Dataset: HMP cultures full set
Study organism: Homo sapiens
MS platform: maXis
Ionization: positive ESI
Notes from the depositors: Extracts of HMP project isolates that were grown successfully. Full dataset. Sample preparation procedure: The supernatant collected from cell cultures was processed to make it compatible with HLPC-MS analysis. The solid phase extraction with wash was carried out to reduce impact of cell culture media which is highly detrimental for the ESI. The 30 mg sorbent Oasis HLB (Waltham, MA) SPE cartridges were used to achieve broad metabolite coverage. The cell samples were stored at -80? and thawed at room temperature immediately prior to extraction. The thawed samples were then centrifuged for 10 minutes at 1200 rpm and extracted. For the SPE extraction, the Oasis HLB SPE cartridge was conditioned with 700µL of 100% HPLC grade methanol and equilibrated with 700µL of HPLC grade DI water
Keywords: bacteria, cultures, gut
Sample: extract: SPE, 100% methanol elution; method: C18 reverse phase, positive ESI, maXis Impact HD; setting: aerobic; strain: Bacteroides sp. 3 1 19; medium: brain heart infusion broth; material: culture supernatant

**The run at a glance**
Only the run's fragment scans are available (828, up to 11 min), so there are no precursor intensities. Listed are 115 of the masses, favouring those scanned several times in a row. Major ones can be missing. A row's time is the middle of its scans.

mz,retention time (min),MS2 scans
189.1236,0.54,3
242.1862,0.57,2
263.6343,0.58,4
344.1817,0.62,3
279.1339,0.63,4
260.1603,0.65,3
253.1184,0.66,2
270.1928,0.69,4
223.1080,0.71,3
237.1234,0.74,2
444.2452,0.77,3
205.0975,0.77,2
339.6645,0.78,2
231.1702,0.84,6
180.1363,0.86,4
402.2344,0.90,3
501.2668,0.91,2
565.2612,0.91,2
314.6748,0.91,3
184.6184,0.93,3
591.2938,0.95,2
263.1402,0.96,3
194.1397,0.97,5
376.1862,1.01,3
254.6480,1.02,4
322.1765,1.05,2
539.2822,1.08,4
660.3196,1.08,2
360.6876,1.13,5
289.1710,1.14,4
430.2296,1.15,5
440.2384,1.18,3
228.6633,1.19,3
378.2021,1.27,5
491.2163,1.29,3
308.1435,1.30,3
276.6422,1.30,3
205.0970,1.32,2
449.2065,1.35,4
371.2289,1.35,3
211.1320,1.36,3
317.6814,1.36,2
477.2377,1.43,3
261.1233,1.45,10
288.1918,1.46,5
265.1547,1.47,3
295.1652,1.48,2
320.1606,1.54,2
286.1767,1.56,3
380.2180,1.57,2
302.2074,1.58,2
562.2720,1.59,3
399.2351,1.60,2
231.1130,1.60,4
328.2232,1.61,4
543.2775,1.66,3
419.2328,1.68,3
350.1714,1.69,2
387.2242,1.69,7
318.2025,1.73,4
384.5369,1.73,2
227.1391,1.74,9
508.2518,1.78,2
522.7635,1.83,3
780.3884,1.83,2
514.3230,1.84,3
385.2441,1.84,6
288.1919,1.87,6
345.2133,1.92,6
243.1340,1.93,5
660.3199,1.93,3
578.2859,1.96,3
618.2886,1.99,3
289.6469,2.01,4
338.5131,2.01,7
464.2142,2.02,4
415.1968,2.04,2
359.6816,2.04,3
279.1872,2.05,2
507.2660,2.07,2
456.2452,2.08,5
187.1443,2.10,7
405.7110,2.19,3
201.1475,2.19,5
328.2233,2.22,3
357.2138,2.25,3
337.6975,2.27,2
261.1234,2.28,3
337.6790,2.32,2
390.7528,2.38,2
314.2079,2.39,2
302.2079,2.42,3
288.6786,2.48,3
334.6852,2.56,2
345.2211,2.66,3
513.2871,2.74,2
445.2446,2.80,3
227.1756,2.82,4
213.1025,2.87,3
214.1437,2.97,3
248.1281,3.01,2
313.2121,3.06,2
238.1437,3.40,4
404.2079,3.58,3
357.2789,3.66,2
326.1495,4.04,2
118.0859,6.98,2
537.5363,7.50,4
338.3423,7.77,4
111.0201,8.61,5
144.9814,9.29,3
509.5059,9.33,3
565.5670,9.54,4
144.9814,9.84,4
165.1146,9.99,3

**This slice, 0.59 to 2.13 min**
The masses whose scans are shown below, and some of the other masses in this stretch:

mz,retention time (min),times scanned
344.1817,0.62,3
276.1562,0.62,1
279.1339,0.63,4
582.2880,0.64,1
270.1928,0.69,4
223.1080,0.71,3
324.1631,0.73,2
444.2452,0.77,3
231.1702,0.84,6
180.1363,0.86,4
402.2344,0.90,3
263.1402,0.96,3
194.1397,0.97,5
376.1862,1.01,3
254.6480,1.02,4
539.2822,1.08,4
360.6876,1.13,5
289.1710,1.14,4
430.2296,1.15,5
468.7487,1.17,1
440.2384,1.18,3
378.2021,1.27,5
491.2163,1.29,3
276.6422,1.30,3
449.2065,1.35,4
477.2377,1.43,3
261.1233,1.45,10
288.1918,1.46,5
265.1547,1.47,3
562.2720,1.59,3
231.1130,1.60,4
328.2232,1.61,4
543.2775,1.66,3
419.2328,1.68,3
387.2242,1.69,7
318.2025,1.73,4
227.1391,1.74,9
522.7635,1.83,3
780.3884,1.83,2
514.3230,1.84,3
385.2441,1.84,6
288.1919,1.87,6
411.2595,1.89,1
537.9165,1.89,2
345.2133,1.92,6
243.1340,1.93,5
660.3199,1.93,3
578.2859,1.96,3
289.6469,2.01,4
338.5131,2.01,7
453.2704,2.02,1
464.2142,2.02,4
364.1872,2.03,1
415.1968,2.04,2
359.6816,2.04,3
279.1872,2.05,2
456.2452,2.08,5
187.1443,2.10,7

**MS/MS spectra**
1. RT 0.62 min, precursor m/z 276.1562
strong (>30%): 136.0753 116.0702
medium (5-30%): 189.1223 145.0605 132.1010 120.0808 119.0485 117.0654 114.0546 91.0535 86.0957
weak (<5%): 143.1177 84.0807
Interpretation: Fragments with one fitting formula: 116.0702 C5H10NO2+, 114.0546 C5H8NO2+, 86.0957 C5H12N+. Formula candidates: C11H22N3O5+, score 0.09. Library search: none.

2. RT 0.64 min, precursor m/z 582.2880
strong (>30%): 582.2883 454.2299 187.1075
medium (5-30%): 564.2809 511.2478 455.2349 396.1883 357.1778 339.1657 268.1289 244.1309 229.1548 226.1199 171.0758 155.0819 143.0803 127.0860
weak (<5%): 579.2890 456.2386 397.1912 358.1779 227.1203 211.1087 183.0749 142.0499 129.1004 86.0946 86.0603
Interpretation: Ion C25H40N7O9+, likely [M+H]+ of C25H39N7O9; structure open. (p = 0.74).
Candidates for C25H39N7O9 [M+H]+, with the chance of each: 16% CC(N)C(=O)NCC(=O)N1CCCC1C(=O)N1CC(O)CC1C(=O)NCC(=O)N1CCCC1C(=O)NC(C)C(=O)O (in silico); 84% not listed

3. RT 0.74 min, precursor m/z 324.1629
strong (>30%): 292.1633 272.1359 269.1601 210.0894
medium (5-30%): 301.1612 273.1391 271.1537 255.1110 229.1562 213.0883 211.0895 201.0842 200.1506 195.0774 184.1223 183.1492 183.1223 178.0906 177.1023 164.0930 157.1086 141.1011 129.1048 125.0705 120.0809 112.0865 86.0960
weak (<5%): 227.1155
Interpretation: Fragments with one fitting formula: 86.0960 C5H12N+. No confident formula. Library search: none.

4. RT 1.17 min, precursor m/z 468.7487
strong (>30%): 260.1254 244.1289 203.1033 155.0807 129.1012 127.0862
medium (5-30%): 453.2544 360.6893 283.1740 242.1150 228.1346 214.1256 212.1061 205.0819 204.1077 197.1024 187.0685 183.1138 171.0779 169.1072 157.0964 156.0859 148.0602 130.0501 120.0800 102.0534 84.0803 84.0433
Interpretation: Fragments with one fitting formula: 130.0501 C5H8NO3+, 84.0803 C5H10N+. No confident formula. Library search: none.

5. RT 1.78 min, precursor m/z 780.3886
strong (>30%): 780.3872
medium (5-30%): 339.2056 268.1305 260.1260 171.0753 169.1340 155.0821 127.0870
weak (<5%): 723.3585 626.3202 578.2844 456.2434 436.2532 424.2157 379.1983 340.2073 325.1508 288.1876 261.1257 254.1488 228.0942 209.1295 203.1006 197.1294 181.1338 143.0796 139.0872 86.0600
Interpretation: Ion C34H54N9O12+, likely [M+H]+ of C34H53N9O12; structure open. A better scan would help confirm this. (p = 0.80)

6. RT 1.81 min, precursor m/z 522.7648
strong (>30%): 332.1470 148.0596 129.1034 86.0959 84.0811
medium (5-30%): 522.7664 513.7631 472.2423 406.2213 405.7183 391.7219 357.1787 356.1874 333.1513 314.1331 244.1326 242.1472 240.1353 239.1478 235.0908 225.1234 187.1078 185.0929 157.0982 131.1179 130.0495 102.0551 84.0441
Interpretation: Fragments with one fitting formula: 130.0495 C5H8NO3+, 102.0551 C4H8NO2+, 86.0959 C5H12N+, 84.0811 C5H10N+, 84.0441 C4H6NO+. No confident formula. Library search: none.

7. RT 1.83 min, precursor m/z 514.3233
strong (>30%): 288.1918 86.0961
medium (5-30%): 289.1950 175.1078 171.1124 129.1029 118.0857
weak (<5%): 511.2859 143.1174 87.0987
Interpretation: Fragments with one fitting formula: 118.0857 C5H12NO2+, 86.0961 C5H12N+. No confident formula. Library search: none.

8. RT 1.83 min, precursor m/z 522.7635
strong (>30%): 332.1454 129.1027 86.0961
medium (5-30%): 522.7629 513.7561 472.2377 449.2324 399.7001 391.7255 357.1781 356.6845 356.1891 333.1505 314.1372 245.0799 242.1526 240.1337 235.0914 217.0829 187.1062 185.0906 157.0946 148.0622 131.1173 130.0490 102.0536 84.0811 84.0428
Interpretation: Fragments with one fitting formula: 102.0536 C4H8NO2+, 86.0961 C5H12N+, 84.0811 C5H10N+. No confident formula. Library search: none.

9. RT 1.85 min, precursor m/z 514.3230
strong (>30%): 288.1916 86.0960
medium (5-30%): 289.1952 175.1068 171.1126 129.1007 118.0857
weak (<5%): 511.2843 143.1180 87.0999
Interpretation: Fragments with one fitting formula: 118.0857 C5H12NO2+, 86.0960 C5H12N+. No confident formula. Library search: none.

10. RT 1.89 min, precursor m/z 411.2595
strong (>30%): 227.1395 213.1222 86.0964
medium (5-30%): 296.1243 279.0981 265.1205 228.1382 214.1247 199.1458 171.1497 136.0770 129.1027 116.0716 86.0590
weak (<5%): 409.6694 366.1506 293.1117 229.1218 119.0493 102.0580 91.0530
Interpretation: Ion formula probably C20H35N4O5+. (p = 0.56).
Candidates for C20H34N4O5 [M+H]+, with the chance of each: 6% CC(C)C(N)C(=O)NC(C(=O)N1CCCC1C(=O)N1CCCC1C(=O)O)C(C)C; 5% CCC(C)C1NC(=O)C2CC(O)CN2C(=O)C(C(C)C)NC(=O)C(C)(C)NC1=O (in silico); 4% CCC1NC(=O)C(C(C)C)NC(=O)C2CC(O)CN2C(=O)C(CC(C)C)NC1=O (in silico); 85% not listed

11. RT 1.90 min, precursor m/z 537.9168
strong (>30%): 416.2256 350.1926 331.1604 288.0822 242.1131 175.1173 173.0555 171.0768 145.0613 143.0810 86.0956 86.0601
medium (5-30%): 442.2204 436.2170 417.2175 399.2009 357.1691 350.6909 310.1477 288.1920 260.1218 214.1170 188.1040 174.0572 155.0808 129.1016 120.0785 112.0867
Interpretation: Fragments with one fitting formula: 86.0956 C5H12N+, 86.0601 C4H8NO+. No confident formula. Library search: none.

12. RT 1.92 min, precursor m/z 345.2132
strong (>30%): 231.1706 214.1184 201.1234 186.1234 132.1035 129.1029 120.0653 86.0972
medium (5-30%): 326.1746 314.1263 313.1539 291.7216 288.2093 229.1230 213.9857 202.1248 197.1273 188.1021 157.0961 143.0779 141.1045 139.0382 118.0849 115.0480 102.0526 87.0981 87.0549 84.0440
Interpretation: Ion formula probably C15H29N4O5+. (p = 0.75).
Candidates for C15H28N4O5 [M+H]+, with the chance of each: 9% Asn-Val-Ile, CCC(C)C(NC(=O)C(NC(=O)C(N)CC(N)=O)C(C)C)C(=O)O; 4% CC(C)CC(NC(=O)C(NC(=O)CNC(=O)CN)C(C)C)C(=O)O (in silico); 4% Asn-Val-Leu, CC(C)CC(NC(=O)C(NC(=O)C(N)CC(N)=O)C(C)C)C(=O)O; 3% CCC(C)C(NC(=O)C(NC(=O)CNC(=O)CN)C(C)C)C(=O)O (in silico); 80% not listed

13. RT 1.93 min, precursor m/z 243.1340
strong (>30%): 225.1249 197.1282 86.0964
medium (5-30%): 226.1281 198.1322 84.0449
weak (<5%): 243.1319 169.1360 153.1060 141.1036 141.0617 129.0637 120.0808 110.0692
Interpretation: Losses from the precursor: CH2O2 to 197.1282. Ion C11H19N2O4+, likely [M+H]+ of C11H18N2O4; structure open. A better scan would help confirm this. (p = 0.80).
Candidates for C11H18N2O4 [M+H]+, with the chance of each: 9% PyroglutamylIsoleucine, CCC(C)C(NC(=O)C1CCC(=O)N1)C(=O)O; 9% Pyroglutamylleucine, CC(C)CC(NC(=O)C1CCC(=O)N1)C(=O)O; 82% not listed

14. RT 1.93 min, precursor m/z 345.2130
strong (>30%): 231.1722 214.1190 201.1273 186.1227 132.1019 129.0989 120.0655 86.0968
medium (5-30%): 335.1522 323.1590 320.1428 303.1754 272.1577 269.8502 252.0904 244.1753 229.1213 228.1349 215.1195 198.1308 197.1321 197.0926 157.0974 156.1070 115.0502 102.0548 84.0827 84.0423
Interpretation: Ion formula probably C15H29N4O5+. A better scan would help confirm this. (p = 0.86).
Candidates for C15H28N4O5 [M+H]+, with the chance of each: 8% Asn-Val-Ile, CCC(C)C(NC(=O)C(NC(=O)C(N)CC(N)=O)C(C)C)C(=O)O; 3% Asn-Val-Leu, CC(C)CC(NC(=O)C(NC(=O)C(N)CC(N)=O)C(C)C)C(=O)O; 3% CC(C)CC(NC(=O)C(NC(=O)CNC(=O)CN)C(C)C)C(=O)O (in silico); 86% not listed

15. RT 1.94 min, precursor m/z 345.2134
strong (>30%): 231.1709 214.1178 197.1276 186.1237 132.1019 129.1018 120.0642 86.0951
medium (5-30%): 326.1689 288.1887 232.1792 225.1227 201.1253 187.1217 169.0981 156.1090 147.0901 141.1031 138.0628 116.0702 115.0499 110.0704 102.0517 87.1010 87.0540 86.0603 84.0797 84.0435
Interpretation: Ion formula probably C15H29N4O5+. (p = 0.61).
Candidates for C15H28N4O5 [M+H]+, with the chance of each: 8% Asn-Val-Ile, CCC(C)C(NC(=O)C(NC(=O)C(N)CC(N)=O)C(C)C)C(=O)O; 4% Asn-Val-Leu, CC(C)CC(NC(=O)C(NC(=O)C(N)CC(N)=O)C(C)C)C(=O)O; 4% CC(C)CC(NC(=O)C(NC(=O)CNC(=O)CN)C(C)C)C(=O)O (in silico); 84% not listed

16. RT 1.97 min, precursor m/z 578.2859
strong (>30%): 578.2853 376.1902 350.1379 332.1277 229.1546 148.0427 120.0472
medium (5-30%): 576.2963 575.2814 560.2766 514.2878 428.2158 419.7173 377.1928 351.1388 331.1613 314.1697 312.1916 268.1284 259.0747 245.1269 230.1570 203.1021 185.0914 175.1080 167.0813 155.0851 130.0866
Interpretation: Ion C24H44N5O9S+, likely [M+H]+ of C24H43N5O9S; structure open. (p = 0.83).
Candidates for C24H43N5O9S [M+H]+, with the chance of each: 7% CC(C)CC(NC(=O)C1CCCN1C(=O)C(CCS(C)=O)NC(=O)C(NC(=O)C(N)C(C)O)C(C)O)C(=O)O (in silico); 3% CCC(C)C(NC(=O)C1CCCN1C(=O)C(CCS(C)=O)NC(=O)C(NC(=O)C(N)C(C)O)C(C)O)C(=O)O (in silico); 90% not listed

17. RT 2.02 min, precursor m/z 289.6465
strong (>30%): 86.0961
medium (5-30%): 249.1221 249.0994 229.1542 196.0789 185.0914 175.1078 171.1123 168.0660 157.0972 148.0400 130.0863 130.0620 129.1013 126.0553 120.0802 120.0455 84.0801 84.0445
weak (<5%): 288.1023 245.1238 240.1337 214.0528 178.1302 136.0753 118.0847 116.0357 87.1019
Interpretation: Fragments with one fitting formula: 86.0961 C5H12N+, 84.0801 C5H10N+, 84.0445 C4H6NO+. No confident formula. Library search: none.

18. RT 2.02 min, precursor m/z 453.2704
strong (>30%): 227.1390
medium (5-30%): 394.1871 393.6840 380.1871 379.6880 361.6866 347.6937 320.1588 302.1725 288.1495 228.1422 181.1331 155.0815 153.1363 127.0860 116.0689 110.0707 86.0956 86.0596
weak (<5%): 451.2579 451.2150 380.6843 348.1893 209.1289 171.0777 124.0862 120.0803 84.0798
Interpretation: Possibly a dimer of the ion at 227.1390. Fragments with one fitting formula: 86.0956 C5H12N+, 86.0596 C4H8NO+. No confident formula. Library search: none.

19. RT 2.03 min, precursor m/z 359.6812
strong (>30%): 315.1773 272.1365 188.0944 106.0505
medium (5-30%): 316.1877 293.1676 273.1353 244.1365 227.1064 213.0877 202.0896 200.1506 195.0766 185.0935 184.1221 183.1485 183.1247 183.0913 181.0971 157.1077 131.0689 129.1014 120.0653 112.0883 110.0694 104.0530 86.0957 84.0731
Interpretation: Fragments with one fitting formula: 86.0957 C5H12N+. No confident formula. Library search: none.

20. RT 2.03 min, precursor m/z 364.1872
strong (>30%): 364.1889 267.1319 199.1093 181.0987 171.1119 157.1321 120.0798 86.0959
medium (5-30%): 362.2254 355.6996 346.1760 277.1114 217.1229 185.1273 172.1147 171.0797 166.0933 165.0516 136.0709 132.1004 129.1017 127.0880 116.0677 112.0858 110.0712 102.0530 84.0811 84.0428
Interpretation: Losses from the precursor: H2O to 346.1760. Fragments: 267.1319 C13H19N2O4+, 171.1119 C8H15N2O2+, 157.1321 C8H17N2O+. Ion formula probably C18H26N3O5+. (p = 0.62).
Candidates for C18H25N3O5 [M+H]+, with the chance of each: 10% Pro-Thr-Phe, CC(O)C(NC(=O)C1CCCN1)C(=O)NC(Cc1ccccc1)C(=O)O; 90% not listed

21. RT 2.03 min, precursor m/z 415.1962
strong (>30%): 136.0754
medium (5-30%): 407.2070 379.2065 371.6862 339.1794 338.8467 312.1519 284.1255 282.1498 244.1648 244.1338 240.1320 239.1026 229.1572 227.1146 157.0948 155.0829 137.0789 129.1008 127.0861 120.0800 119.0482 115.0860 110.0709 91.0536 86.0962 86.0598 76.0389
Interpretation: Ion formula probably C21H27N4O5+. A better scan would help confirm this. (p = 0.66)

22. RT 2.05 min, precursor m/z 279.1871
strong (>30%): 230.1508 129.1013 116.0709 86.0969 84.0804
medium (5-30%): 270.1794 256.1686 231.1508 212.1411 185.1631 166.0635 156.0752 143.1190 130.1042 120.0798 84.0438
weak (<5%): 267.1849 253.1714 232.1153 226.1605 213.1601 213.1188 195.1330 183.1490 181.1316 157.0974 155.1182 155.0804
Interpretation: Ion formula probably C19H23N2+. A better scan would help confirm this. Some main peaks are unassigned, so the spectrum may be mixed.

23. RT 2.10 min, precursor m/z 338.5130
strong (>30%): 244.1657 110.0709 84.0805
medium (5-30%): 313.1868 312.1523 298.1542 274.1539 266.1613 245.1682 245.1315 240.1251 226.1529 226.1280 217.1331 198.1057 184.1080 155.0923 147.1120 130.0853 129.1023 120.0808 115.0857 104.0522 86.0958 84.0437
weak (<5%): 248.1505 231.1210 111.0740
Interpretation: Fragments with one fitting formula: 115.0857 C5H11N2O+, 86.0958 C5H12N+, 84.0805 C5H10N+. No confident formula. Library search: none.

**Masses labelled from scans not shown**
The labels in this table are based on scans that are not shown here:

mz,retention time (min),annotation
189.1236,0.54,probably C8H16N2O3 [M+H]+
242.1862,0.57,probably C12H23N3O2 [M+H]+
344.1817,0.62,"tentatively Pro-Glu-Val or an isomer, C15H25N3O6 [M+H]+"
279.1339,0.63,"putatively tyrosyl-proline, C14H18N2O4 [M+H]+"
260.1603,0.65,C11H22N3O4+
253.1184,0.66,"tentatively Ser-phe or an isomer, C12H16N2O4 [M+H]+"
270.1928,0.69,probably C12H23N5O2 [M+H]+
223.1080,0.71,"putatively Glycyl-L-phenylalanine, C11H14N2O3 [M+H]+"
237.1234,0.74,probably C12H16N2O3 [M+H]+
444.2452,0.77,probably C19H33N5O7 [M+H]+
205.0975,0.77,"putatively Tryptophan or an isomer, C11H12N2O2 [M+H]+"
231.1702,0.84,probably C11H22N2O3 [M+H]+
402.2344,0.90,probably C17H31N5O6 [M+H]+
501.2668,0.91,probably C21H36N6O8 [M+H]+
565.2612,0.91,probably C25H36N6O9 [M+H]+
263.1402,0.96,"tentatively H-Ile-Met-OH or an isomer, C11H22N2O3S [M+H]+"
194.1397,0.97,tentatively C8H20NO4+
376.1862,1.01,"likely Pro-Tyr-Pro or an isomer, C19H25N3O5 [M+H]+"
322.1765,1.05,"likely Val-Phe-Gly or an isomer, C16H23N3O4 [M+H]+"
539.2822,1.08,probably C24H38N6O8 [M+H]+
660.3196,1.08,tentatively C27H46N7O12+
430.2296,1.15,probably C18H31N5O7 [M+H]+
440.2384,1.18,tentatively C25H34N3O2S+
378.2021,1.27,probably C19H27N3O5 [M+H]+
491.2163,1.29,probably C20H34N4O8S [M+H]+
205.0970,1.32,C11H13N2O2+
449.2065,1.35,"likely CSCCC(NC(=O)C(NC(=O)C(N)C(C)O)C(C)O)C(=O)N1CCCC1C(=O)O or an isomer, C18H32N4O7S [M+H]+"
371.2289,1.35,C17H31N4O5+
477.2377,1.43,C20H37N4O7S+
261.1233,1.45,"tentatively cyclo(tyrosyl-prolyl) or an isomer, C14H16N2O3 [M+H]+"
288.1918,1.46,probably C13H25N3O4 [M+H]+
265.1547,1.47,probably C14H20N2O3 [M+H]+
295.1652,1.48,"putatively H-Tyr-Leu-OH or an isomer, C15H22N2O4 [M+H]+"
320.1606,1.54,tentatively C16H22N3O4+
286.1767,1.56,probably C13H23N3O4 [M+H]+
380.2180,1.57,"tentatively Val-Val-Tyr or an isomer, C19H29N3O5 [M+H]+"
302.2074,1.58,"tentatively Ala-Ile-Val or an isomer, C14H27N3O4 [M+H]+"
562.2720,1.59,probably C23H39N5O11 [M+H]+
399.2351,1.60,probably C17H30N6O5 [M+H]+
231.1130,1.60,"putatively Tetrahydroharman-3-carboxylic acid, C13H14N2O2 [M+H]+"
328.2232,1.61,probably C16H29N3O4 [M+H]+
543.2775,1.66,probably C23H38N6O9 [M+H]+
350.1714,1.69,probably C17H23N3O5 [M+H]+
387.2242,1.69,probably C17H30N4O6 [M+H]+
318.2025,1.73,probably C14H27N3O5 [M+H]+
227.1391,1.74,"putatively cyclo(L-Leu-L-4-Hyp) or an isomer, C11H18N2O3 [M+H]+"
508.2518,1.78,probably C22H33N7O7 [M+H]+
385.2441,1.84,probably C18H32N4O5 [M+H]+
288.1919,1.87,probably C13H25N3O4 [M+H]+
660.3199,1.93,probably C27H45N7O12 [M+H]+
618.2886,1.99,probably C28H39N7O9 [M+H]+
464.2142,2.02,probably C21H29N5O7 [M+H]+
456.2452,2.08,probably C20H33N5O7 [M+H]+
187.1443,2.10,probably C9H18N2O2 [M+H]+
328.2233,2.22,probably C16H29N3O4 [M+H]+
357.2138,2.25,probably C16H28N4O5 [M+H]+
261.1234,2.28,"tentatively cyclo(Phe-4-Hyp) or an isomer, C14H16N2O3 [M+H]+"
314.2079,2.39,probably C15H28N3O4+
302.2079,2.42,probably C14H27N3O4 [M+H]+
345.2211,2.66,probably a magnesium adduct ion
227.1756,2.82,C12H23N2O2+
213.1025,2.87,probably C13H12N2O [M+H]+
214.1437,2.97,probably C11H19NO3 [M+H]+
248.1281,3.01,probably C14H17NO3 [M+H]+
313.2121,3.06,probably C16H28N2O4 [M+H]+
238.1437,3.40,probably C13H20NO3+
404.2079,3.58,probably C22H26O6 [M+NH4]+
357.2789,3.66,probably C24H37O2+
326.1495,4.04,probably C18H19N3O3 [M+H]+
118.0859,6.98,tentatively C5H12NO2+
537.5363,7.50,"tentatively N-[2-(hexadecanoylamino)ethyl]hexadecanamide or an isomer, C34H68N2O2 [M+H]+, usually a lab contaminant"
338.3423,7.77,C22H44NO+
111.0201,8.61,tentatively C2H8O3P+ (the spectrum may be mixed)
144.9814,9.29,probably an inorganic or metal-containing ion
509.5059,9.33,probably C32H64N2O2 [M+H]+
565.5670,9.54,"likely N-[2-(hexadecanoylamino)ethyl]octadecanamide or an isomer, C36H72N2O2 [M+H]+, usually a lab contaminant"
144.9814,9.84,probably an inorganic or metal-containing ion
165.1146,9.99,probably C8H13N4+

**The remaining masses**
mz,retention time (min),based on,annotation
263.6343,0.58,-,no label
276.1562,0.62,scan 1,no label
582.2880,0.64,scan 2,probably C25H39N7O9 [M+H]+
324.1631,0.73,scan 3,no label
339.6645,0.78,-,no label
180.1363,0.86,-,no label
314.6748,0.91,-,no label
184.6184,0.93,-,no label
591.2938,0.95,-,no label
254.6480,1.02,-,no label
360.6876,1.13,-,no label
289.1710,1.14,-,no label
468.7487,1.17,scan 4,no label
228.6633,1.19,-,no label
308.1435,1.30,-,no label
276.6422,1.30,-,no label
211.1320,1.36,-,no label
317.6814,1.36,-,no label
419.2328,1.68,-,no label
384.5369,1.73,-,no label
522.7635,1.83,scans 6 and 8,no label
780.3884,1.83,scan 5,probably C34H53N9O12 [M+H]+
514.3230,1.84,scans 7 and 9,no label
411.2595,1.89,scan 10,tentatively C20H35N4O5+
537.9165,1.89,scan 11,no label
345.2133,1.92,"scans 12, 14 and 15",tentatively C15H29N4O5+
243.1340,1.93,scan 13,probably C11H18N2O4 [M+H]+
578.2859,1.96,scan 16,probably C24H43N5O9S [M+H]+
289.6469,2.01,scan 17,no label
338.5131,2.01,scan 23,no label
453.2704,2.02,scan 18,no label
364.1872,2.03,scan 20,tentatively C18H26N3O5+
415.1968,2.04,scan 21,tentatively C21H27N4O5+
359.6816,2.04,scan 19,no label
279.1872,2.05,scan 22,tentatively C19H23N2+ (the spectrum may be mixed)
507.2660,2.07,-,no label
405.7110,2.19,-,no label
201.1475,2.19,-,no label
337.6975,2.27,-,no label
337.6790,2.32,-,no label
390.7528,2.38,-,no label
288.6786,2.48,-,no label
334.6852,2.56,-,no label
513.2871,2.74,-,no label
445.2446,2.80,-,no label